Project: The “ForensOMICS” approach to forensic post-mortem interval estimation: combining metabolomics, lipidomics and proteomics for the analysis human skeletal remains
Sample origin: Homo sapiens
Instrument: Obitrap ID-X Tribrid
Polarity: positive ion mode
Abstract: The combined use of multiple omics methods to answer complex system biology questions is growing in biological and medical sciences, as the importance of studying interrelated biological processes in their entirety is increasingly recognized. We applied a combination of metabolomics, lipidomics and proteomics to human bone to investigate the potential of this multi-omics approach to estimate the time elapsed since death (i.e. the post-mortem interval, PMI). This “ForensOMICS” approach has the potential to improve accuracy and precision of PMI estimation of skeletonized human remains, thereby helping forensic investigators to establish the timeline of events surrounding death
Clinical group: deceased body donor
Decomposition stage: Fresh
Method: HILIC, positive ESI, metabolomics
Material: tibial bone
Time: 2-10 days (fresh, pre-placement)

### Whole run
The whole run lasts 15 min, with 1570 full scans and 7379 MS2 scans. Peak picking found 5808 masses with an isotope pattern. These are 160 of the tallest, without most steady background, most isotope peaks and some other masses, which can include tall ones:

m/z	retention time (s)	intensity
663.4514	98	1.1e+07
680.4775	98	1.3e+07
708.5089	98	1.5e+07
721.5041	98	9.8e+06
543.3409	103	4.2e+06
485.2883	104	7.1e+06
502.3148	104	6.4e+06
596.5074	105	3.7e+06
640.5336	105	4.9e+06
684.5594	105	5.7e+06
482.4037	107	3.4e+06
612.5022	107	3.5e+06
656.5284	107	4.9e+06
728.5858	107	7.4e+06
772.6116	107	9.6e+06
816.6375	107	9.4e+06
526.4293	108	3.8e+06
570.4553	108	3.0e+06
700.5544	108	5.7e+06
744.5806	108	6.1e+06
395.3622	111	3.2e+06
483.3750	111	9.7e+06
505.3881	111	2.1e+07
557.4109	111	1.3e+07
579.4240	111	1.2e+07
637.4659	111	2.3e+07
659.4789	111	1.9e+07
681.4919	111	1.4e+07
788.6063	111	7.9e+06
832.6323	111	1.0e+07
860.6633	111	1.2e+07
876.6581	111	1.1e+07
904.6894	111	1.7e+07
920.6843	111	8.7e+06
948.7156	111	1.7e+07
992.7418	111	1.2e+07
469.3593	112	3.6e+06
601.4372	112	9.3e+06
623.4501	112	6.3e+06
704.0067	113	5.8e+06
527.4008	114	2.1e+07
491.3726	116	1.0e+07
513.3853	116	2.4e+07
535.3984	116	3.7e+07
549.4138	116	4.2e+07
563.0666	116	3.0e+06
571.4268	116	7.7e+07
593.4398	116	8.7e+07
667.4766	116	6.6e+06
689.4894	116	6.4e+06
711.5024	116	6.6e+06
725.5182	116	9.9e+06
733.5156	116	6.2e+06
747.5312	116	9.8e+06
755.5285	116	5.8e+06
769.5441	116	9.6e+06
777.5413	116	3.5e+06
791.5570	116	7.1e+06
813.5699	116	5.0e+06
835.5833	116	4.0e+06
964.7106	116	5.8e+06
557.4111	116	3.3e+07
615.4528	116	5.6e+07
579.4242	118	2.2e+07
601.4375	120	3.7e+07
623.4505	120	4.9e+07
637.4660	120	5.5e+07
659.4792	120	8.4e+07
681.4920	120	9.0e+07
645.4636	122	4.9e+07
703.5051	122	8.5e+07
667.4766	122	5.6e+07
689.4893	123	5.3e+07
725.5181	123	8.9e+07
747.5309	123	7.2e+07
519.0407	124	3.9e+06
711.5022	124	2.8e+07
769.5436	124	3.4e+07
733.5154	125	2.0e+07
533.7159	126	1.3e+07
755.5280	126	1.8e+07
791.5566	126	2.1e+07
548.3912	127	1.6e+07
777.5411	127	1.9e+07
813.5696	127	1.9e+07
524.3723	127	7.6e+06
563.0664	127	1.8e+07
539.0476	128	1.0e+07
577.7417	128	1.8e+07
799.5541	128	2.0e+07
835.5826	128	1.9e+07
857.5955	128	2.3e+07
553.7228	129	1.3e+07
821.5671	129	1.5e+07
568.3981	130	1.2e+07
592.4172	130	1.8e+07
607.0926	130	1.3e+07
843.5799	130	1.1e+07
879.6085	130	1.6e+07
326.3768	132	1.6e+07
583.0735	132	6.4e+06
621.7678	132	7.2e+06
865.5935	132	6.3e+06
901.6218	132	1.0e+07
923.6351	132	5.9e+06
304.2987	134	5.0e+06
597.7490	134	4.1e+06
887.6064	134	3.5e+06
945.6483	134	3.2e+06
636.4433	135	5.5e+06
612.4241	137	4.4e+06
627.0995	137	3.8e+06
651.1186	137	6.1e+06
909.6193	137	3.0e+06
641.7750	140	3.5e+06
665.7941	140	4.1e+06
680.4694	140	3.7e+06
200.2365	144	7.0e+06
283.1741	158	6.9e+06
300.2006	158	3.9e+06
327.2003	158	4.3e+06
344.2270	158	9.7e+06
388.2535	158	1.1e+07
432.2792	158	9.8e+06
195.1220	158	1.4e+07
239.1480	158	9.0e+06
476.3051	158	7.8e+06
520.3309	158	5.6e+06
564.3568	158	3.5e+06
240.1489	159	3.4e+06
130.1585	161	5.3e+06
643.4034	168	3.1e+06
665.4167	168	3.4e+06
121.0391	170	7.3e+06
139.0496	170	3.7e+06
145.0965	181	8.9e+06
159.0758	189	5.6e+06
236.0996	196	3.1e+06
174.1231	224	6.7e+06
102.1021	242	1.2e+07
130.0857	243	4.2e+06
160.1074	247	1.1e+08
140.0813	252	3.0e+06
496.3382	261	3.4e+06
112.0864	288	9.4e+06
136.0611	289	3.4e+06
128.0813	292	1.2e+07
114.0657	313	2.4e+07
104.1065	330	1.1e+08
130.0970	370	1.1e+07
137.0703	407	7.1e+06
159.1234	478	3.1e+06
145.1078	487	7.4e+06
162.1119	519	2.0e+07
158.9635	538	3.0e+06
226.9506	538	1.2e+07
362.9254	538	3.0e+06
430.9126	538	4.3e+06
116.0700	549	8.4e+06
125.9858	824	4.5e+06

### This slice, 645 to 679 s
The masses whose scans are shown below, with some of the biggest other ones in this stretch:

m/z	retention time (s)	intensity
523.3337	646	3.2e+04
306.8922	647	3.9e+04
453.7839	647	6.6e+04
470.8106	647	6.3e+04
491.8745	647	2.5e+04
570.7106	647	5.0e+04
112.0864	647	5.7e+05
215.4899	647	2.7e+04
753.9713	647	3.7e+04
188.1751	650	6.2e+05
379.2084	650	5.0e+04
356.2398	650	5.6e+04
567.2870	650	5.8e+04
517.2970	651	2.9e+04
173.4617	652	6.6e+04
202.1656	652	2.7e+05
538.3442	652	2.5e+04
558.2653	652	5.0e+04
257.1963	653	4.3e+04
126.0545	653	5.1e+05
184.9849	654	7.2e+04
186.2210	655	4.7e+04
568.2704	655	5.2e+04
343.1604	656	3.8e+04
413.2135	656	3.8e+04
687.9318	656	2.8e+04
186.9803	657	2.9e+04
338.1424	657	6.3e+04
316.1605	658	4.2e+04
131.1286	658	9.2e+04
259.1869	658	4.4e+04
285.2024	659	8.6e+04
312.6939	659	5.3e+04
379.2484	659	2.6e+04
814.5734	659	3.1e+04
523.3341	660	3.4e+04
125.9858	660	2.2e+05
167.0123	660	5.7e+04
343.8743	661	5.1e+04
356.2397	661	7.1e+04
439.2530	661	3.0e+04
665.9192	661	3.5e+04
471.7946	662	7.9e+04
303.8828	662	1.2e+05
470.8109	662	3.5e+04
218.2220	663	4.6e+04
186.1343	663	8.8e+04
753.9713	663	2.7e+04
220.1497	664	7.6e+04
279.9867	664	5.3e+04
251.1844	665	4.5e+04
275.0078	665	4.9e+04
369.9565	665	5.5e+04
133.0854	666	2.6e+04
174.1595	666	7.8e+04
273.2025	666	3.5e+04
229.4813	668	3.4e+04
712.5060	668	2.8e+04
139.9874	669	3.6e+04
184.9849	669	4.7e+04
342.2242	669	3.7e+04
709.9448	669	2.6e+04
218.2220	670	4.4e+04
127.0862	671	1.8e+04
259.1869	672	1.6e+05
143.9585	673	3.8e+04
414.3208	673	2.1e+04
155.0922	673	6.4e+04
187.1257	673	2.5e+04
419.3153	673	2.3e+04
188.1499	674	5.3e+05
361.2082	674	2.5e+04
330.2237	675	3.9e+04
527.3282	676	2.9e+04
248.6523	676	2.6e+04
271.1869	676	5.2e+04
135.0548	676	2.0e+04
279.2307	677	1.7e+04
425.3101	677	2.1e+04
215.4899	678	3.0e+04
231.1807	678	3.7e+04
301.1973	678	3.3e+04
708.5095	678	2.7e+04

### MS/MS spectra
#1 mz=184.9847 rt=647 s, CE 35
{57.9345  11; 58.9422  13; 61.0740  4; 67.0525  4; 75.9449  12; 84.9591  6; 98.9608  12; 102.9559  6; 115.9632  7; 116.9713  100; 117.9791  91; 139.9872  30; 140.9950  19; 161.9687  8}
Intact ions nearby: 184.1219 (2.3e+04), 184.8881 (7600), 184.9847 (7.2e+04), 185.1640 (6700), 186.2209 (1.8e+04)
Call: Likely inorganic or metal-containing ion. (p = 0.80)

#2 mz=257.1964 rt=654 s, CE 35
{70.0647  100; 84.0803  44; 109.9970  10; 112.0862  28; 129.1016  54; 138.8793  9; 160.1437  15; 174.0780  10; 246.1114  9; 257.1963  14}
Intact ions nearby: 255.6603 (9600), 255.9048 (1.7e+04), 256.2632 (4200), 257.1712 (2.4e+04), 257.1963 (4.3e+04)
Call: Ion formula C12H25N4O2+; adduct and structure open. (p = 1.00). Class: Carboxylic acids and derivatives.
Peak formulas, by exact mass:
  70.0647: C4H8N+
  84.0803: C5H10N+
  112.0862: C5H10N3+
  129.1016: C6H13N2O+
  160.1437: C7H18N3O+
  257.1963: precursor

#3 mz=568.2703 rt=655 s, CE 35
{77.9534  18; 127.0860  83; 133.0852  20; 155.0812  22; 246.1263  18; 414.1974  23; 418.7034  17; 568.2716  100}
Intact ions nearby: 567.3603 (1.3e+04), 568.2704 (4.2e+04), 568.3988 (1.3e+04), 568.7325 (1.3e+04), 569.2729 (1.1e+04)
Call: No formula scored well. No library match. The spectrum may be mixed.

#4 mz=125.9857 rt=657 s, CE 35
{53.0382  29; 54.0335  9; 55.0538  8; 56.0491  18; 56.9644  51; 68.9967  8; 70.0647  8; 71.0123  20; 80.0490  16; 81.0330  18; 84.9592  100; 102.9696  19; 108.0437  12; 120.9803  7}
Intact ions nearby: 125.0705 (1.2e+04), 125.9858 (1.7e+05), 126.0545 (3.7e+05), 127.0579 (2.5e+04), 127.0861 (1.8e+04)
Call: Likely calcium adduct ion: CaC3H4NO2+. (p = 0.60) The spectrum may be mixed.

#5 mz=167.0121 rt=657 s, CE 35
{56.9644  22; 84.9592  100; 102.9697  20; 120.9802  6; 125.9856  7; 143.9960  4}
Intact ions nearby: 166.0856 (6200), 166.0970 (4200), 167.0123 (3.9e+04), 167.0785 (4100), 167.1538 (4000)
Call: Likely inorganic or metal-containing ion. (p = 0.80)

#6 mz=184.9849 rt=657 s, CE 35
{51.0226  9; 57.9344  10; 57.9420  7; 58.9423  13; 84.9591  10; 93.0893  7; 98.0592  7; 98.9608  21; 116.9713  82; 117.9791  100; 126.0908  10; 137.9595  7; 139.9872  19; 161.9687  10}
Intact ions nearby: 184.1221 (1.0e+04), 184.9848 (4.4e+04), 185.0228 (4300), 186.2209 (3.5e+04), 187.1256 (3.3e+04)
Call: Likely inorganic or metal-containing ion. (p = 0.80)

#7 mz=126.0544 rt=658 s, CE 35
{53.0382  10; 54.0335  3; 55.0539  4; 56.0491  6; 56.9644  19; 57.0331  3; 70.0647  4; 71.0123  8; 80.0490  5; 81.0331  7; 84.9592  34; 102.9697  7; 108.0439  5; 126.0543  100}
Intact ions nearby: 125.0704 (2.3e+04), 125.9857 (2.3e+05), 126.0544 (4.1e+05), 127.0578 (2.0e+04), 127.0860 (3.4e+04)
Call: Ion C6H8NO2+, likely [M+H]+ of C6H7NO2; structure open.

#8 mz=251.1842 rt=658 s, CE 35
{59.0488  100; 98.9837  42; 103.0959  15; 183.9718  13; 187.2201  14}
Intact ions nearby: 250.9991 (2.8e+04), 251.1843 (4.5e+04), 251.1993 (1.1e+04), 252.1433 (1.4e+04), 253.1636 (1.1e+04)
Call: Tentative composition C12H27O5+. (p = 0.56).
Peak formulas, by exact mass:
  59.0488: C3H7O+
Candidates for C12H26O5 [M+H]+, with the chance of each:
  Tetrapropylene glycol, CC(O)COC(C)COC(C)COC(C)CO: 0.40
  other: 0.60

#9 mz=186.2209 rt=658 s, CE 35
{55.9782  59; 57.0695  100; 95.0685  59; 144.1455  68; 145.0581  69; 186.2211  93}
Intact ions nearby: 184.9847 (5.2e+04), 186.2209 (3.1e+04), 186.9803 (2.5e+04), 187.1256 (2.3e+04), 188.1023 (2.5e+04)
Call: Ion formula C12H28N+; adduct and structure open. Some main peaks are unassigned, so the spectrum may be mixed.

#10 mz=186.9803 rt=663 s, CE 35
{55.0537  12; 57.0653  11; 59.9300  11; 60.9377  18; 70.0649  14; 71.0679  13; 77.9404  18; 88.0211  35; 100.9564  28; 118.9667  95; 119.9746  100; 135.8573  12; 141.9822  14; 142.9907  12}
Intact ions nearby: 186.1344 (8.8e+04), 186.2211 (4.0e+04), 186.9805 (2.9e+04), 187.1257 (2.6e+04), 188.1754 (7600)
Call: Likely inorganic or metal-containing ion. (p = 0.80) The spectrum may be mixed.

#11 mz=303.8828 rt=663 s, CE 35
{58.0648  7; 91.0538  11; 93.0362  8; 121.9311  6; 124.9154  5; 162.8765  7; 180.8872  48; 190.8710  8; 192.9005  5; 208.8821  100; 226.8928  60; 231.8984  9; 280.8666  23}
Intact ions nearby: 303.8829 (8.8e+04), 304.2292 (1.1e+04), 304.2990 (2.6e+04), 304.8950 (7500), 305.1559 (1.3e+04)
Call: Likely inorganic or metal-containing ion. (p = 0.80)

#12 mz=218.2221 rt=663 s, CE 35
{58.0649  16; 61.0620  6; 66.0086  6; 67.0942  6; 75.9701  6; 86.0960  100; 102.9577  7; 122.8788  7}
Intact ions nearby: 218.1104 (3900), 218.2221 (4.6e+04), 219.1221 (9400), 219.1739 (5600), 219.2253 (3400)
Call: Tentative composition C11H28N3O+. (p = 0.81).
Peak formulas, by exact mass:
  58.0649: C3H8N+
  86.0960: C5H12N+

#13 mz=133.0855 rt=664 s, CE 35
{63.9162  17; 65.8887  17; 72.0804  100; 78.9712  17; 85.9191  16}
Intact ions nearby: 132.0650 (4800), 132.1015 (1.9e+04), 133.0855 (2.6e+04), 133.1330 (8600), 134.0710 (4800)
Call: Ion formula C6H13O3+; adduct and structure open. Some main peaks are unassigned, so the spectrum may be mixed.

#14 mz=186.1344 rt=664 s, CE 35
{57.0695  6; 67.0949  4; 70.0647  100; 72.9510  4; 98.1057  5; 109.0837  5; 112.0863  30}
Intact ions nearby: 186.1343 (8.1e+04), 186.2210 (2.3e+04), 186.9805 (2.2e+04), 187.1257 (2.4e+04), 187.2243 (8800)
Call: Tentative composition C7H16N5O+. (p = 0.68).
Peak formulas, by exact mass:
  57.0695: C4H9+
  70.0647: C4H8N+
  112.0863: C5H10N3+

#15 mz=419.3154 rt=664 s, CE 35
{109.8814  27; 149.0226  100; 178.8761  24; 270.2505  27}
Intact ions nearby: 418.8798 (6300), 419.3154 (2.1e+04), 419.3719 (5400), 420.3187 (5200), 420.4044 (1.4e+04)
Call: Tentative composition C26H43O4+. A better scan would help confirm this. (p = 0.88).
Peak formulas, by exact mass:
  149.0226: C8H5O3+
Candidates for C26H42O4 [M+H]+, with the chance of each:
  Diisononyl phthalate, CC(C)CCCCCCOC(=O)c1ccccc1C(=O)OCCCCCCC(C)C: 0.21
  Maxacalcitol, C=C1C(=CC=C2CCCC3(C)C2CCC3C(C)OCCC(C)(C)O)CC(O)CC1O: 0.06
  Octyl decyl phthalate, CCCCCCCCCCOC(=O)c1ccccc1C(=O)OCCCCCCCC: 0.04
  Dinonyl phthalate, CCCCCCCCCOC(=O)c1ccccc1C(=O)OCCCCCCCCC: 0.03
  other: 0.66

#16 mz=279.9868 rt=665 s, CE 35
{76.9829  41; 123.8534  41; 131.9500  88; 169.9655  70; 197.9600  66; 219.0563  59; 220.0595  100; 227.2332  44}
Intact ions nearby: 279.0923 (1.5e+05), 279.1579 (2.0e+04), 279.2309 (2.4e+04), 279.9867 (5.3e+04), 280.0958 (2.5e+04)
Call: Likely inorganic or metal-containing ion. (p = 0.65)

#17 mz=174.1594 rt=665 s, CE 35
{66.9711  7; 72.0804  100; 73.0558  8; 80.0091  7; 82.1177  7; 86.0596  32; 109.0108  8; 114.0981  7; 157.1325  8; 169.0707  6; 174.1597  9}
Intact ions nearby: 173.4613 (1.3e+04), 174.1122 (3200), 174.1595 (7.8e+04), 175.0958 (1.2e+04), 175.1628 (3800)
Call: Ion C8H20N3O+, likely [M+H]+ of C8H19N3O; structure open. (p = 0.83).
Peak formulas, by exact mass:
  72.0804: C4H10N+
  86.0596: C4H8NO+
  157.1325: C8H17N2O+
  174.1597: precursor
Candidates for C8H19N3O [M+H]+, with the chance of each:
  CC(=O)NCCCCNCCN (in silico): 0.05
  4-amino-N-(4-aminobutyl)butanamide, NCCCCNC(=O)CCCN: 0.04
  N-[2-(4-aminobutylamino)ethyl]acetamide, CC(=O)NCCNCCCCN (in silico): 0.03
  other: 0.88

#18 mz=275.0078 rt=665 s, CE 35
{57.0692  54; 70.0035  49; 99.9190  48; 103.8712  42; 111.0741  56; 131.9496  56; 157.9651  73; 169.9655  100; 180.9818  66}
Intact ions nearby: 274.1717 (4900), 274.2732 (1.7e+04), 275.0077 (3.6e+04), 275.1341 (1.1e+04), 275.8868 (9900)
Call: Likely inorganic or metal-containing ion. (p = 0.65)

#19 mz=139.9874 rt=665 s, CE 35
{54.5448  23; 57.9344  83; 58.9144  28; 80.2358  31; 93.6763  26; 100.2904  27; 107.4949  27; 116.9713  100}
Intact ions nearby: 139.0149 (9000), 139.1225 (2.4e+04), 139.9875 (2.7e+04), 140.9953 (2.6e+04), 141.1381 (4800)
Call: Likely inorganic or metal-containing ion. A better scan would help confirm this. (p = 0.78)

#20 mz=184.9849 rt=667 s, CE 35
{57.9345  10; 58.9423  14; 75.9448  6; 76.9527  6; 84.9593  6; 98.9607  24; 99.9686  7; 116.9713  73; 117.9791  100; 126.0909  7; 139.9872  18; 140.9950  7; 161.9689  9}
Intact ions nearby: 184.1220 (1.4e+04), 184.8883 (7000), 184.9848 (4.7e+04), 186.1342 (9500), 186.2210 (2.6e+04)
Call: Likely inorganic or metal-containing ion. (p = 0.80)

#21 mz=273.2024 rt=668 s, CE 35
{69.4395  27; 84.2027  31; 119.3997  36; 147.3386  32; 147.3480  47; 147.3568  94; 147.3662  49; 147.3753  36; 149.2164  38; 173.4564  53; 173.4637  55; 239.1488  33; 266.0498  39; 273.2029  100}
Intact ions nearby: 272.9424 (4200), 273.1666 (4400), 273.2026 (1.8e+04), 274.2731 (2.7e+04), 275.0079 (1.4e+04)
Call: Tentative composition C11H25N6O2+. A better scan would help confirm this. Some main peaks are unassigned, so the spectrum may be mixed.

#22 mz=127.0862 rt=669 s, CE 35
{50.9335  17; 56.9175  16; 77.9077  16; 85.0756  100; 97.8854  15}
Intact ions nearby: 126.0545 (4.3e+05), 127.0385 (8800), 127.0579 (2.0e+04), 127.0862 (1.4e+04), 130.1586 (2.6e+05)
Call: Precursor loses C2H2O to 85.0756. No formula scored well. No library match. The spectrum may be mixed.

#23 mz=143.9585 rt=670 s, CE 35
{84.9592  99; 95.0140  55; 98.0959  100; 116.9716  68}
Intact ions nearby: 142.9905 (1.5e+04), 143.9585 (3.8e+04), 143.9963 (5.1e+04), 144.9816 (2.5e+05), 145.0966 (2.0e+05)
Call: Likely inorganic or metal-containing ion. A better scan would help confirm this. (p = 0.78) The spectrum may be mixed.

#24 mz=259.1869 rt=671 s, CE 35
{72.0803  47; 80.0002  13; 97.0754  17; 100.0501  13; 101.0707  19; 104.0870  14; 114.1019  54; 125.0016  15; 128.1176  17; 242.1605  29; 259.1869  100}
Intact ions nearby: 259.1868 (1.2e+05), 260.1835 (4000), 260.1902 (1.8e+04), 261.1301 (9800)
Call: Ion C10H23N6O2+, likely [M+H]+ of C10H22N6O2; structure open. (p = 0.81). Class: Carboxylic acids and derivatives.
Peak formulas, by exact mass:
  72.0803: C4H10N+
  80.0002: C3N2O+•
  97.0754: C5H9N2+
  100.0501: C3H6N3O+
  101.0707: C4H9N2O+
  114.1019: C5H12N3+
  128.1176: C6H14N3+
  242.1605: C10H20N5O2+
  259.1869: precursor

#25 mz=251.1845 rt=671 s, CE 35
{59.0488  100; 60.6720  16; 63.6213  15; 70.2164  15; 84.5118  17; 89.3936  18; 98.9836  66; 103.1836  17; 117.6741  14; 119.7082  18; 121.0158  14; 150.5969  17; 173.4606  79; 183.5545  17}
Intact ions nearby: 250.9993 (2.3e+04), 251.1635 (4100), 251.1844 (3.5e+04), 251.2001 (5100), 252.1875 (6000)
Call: Tentative composition C12H27O5+. A better scan would help confirm this. Some main peaks are unassigned, so the spectrum may be mixed.

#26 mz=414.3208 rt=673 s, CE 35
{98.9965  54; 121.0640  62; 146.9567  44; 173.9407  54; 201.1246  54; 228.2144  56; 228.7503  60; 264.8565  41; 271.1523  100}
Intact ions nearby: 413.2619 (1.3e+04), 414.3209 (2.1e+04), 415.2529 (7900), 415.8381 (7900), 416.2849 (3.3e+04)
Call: Ion formula C23H44NO5+; adduct and structure open. A better scan would help confirm this. Some main peaks are unassigned, so the spectrum may be mixed.

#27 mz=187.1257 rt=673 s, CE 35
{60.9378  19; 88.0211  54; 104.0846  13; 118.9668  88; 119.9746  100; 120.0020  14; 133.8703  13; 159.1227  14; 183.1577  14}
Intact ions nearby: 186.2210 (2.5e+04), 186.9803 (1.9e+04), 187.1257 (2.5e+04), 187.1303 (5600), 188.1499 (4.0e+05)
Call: Ion formula C9H19N2S+; adduct and structure open. A better scan would help confirm this. Some main peaks are unassigned, so the spectrum may be mixed. The spectrum may be mixed.

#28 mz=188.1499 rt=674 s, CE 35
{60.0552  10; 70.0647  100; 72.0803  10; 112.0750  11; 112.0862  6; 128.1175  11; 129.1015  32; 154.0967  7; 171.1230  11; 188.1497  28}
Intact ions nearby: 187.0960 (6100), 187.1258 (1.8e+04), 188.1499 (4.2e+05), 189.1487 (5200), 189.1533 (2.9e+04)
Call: Tentatively 2-amino-5-(diaminomethylideneamino)-N-methylpentanamide, CNC(=O)C(N)CCCN=C(N)N (C7H17N5O, [M+H]+). (p = 0.63). Class: Carboxylic acids and derivatives.
Peak formulas, by exact mass:
  70.0647: C4H8N+
  72.0803: C4H10N+
  112.0862: C5H10N3+
  128.1175: C6H14N3+
  129.1015: C6H13N2O+
  171.1230: C7H15N4O+
  188.1497: precursor
Candidates for C7H17N5O [M+H]+, with the chance of each:
  2-amino-5-(diaminomethylideneamino)-N-methylpentanamide, CNC(=O)C(N)CCCN=C(N)N: 0.63
  other: 0.37

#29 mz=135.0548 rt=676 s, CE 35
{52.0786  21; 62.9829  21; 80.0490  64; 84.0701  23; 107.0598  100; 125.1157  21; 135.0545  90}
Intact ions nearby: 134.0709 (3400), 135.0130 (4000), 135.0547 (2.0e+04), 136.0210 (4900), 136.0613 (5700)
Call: Ion C7H7N2O+, likely [M+H]+ of C7H6N2O; structure open. (p = 0.71).
Peak formulas, by exact mass:
  80.0490: C5H6N+
  107.0598: C6H7N2+
  135.0545: precursor
Candidates for C7H6N2O [M+H]+, with the chance of each:
  1,2-dihydropyrrolo[2,3-c]pyridin-3-one, O=C1CNc2cnccc21: 0.14
  7H-pyrrolo[1,2-b]pyridazin-6-one, O=C1C=C2C=CC=NN2C1: 0.06
  3-(1-methylimidazol-4-yl)prop-2-ynal, Cn1cnc(C#CC=O)c1: 0.05
  other: 0.75

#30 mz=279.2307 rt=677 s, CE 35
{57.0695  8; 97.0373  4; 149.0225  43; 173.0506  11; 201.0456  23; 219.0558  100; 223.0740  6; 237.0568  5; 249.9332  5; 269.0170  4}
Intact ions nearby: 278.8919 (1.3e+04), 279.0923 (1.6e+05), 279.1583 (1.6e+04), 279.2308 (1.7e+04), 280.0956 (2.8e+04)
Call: Tentative composition C18H31O2+. This ion alone may not settle the call. Some main peaks are unassigned, so the spectrum may be mixed. The spectrum may be mixed.

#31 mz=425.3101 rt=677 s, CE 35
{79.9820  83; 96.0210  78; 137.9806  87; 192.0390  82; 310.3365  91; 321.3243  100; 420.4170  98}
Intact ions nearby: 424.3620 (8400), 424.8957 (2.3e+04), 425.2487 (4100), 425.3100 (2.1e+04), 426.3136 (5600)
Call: Tentative composition C21H45O8+. A better scan would help confirm this. Some main peaks are unassigned, so the spectrum may be mixed. The spectrum may be mixed.

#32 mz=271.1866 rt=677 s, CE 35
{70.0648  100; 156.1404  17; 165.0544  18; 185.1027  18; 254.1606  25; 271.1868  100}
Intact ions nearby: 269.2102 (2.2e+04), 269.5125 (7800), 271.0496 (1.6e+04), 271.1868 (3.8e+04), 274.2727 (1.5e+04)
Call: Ion C11H23N6O2+, likely [M+H]+ of C11H22N6O2; structure open. (p = 0.90). Class: Carboxylic acids and derivatives. A better scan would help confirm this.
Peak formulas, by exact mass:
  70.0648: C4H8N+
  185.1027: C7H13N4O2+
  254.1606: C11H20N5O2+
  271.1868: precursor

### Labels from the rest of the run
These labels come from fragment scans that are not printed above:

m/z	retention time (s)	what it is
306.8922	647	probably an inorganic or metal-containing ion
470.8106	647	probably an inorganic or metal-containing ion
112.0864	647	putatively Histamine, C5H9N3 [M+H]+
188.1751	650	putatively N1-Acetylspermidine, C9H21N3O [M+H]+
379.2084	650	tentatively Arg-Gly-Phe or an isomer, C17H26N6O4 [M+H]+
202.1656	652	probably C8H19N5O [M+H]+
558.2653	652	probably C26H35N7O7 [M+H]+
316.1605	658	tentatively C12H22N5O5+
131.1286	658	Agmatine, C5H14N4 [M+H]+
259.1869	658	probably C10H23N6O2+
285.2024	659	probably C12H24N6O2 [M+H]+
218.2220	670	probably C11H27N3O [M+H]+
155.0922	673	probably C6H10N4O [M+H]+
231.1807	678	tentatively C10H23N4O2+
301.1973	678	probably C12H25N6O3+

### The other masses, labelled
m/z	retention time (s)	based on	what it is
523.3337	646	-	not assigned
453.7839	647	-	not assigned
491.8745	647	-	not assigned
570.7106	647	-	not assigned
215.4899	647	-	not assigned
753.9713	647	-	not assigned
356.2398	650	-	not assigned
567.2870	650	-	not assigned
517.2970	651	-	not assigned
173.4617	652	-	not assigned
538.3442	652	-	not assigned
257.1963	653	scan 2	C12H25N4O2+
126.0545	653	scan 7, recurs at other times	probably C6H7NO2 [M+H]+ (perhaps background, or a peak's tail)
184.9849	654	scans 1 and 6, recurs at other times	probably an inorganic or metal-containing ion (perhaps background, or a peak's tail)
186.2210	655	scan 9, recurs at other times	probably C12H28N+ (the spectrum may be mixed) (perhaps background, or a peak's tail)
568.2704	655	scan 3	not assigned
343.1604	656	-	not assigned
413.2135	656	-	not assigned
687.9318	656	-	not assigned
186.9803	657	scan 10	probably an inorganic or metal-containing ion
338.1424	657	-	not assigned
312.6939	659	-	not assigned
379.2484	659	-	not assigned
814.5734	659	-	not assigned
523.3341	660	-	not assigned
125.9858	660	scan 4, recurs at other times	probably a calcium adduct ion (perhaps background, or a peak's tail)
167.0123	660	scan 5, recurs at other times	probably an inorganic or metal-containing ion (perhaps background, or a peak's tail)
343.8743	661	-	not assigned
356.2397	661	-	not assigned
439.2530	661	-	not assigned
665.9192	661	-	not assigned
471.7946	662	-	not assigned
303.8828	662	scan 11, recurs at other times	probably an inorganic or metal-containing ion (perhaps background, or a peak's tail)
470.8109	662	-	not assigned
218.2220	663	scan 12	tentatively C11H28N3O+
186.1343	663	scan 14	tentatively C7H16N5O+
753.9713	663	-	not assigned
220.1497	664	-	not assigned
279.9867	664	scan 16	probably an inorganic or metal-containing ion
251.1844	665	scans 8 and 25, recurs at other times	tentatively C12H27O5+ (perhaps background, or a peak's tail)
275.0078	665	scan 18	probably an inorganic or metal-containing ion
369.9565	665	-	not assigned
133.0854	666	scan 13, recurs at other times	probably C6H13O3+ (the spectrum may be mixed) (perhaps background, or a peak's tail)
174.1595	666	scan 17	probably C8H19N3O [M+H]+
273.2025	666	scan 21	tentatively C11H25N6O2+ (the spectrum may be mixed)
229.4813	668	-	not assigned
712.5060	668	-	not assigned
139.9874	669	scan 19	probably an inorganic or metal-containing ion
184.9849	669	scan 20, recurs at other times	probably an inorganic or metal-containing ion (perhaps background, or a peak's tail)
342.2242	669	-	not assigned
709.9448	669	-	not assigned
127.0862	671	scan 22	not assigned
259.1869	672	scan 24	probably C10H22N6O2 [M+H]+
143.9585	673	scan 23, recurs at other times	probably an inorganic or metal-containing ion (perhaps background, or a peak's tail)
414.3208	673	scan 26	probably C23H44NO5+ (the spectrum may be mixed)
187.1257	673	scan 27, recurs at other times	probably C9H19N2S+ (the spectrum may be mixed) (perhaps background, or a peak's tail)
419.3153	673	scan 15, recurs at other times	tentatively C26H43O4+ (perhaps background, or a peak's tail)
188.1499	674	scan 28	tentatively 2-amino-5-(diaminomethylideneamino)-N-methylpentanamide, C7H17N5O [M+H]+
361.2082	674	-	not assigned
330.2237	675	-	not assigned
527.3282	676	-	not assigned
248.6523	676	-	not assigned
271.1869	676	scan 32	probably C11H22N6O2 [M+H]+
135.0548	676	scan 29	probably C7H6N2O [M+H]+
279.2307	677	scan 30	tentatively C18H31O2+ (the spectrum may be mixed)
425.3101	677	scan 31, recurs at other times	tentatively C21H45O8+ (the spectrum may be mixed) (perhaps background, or a peak's tail)
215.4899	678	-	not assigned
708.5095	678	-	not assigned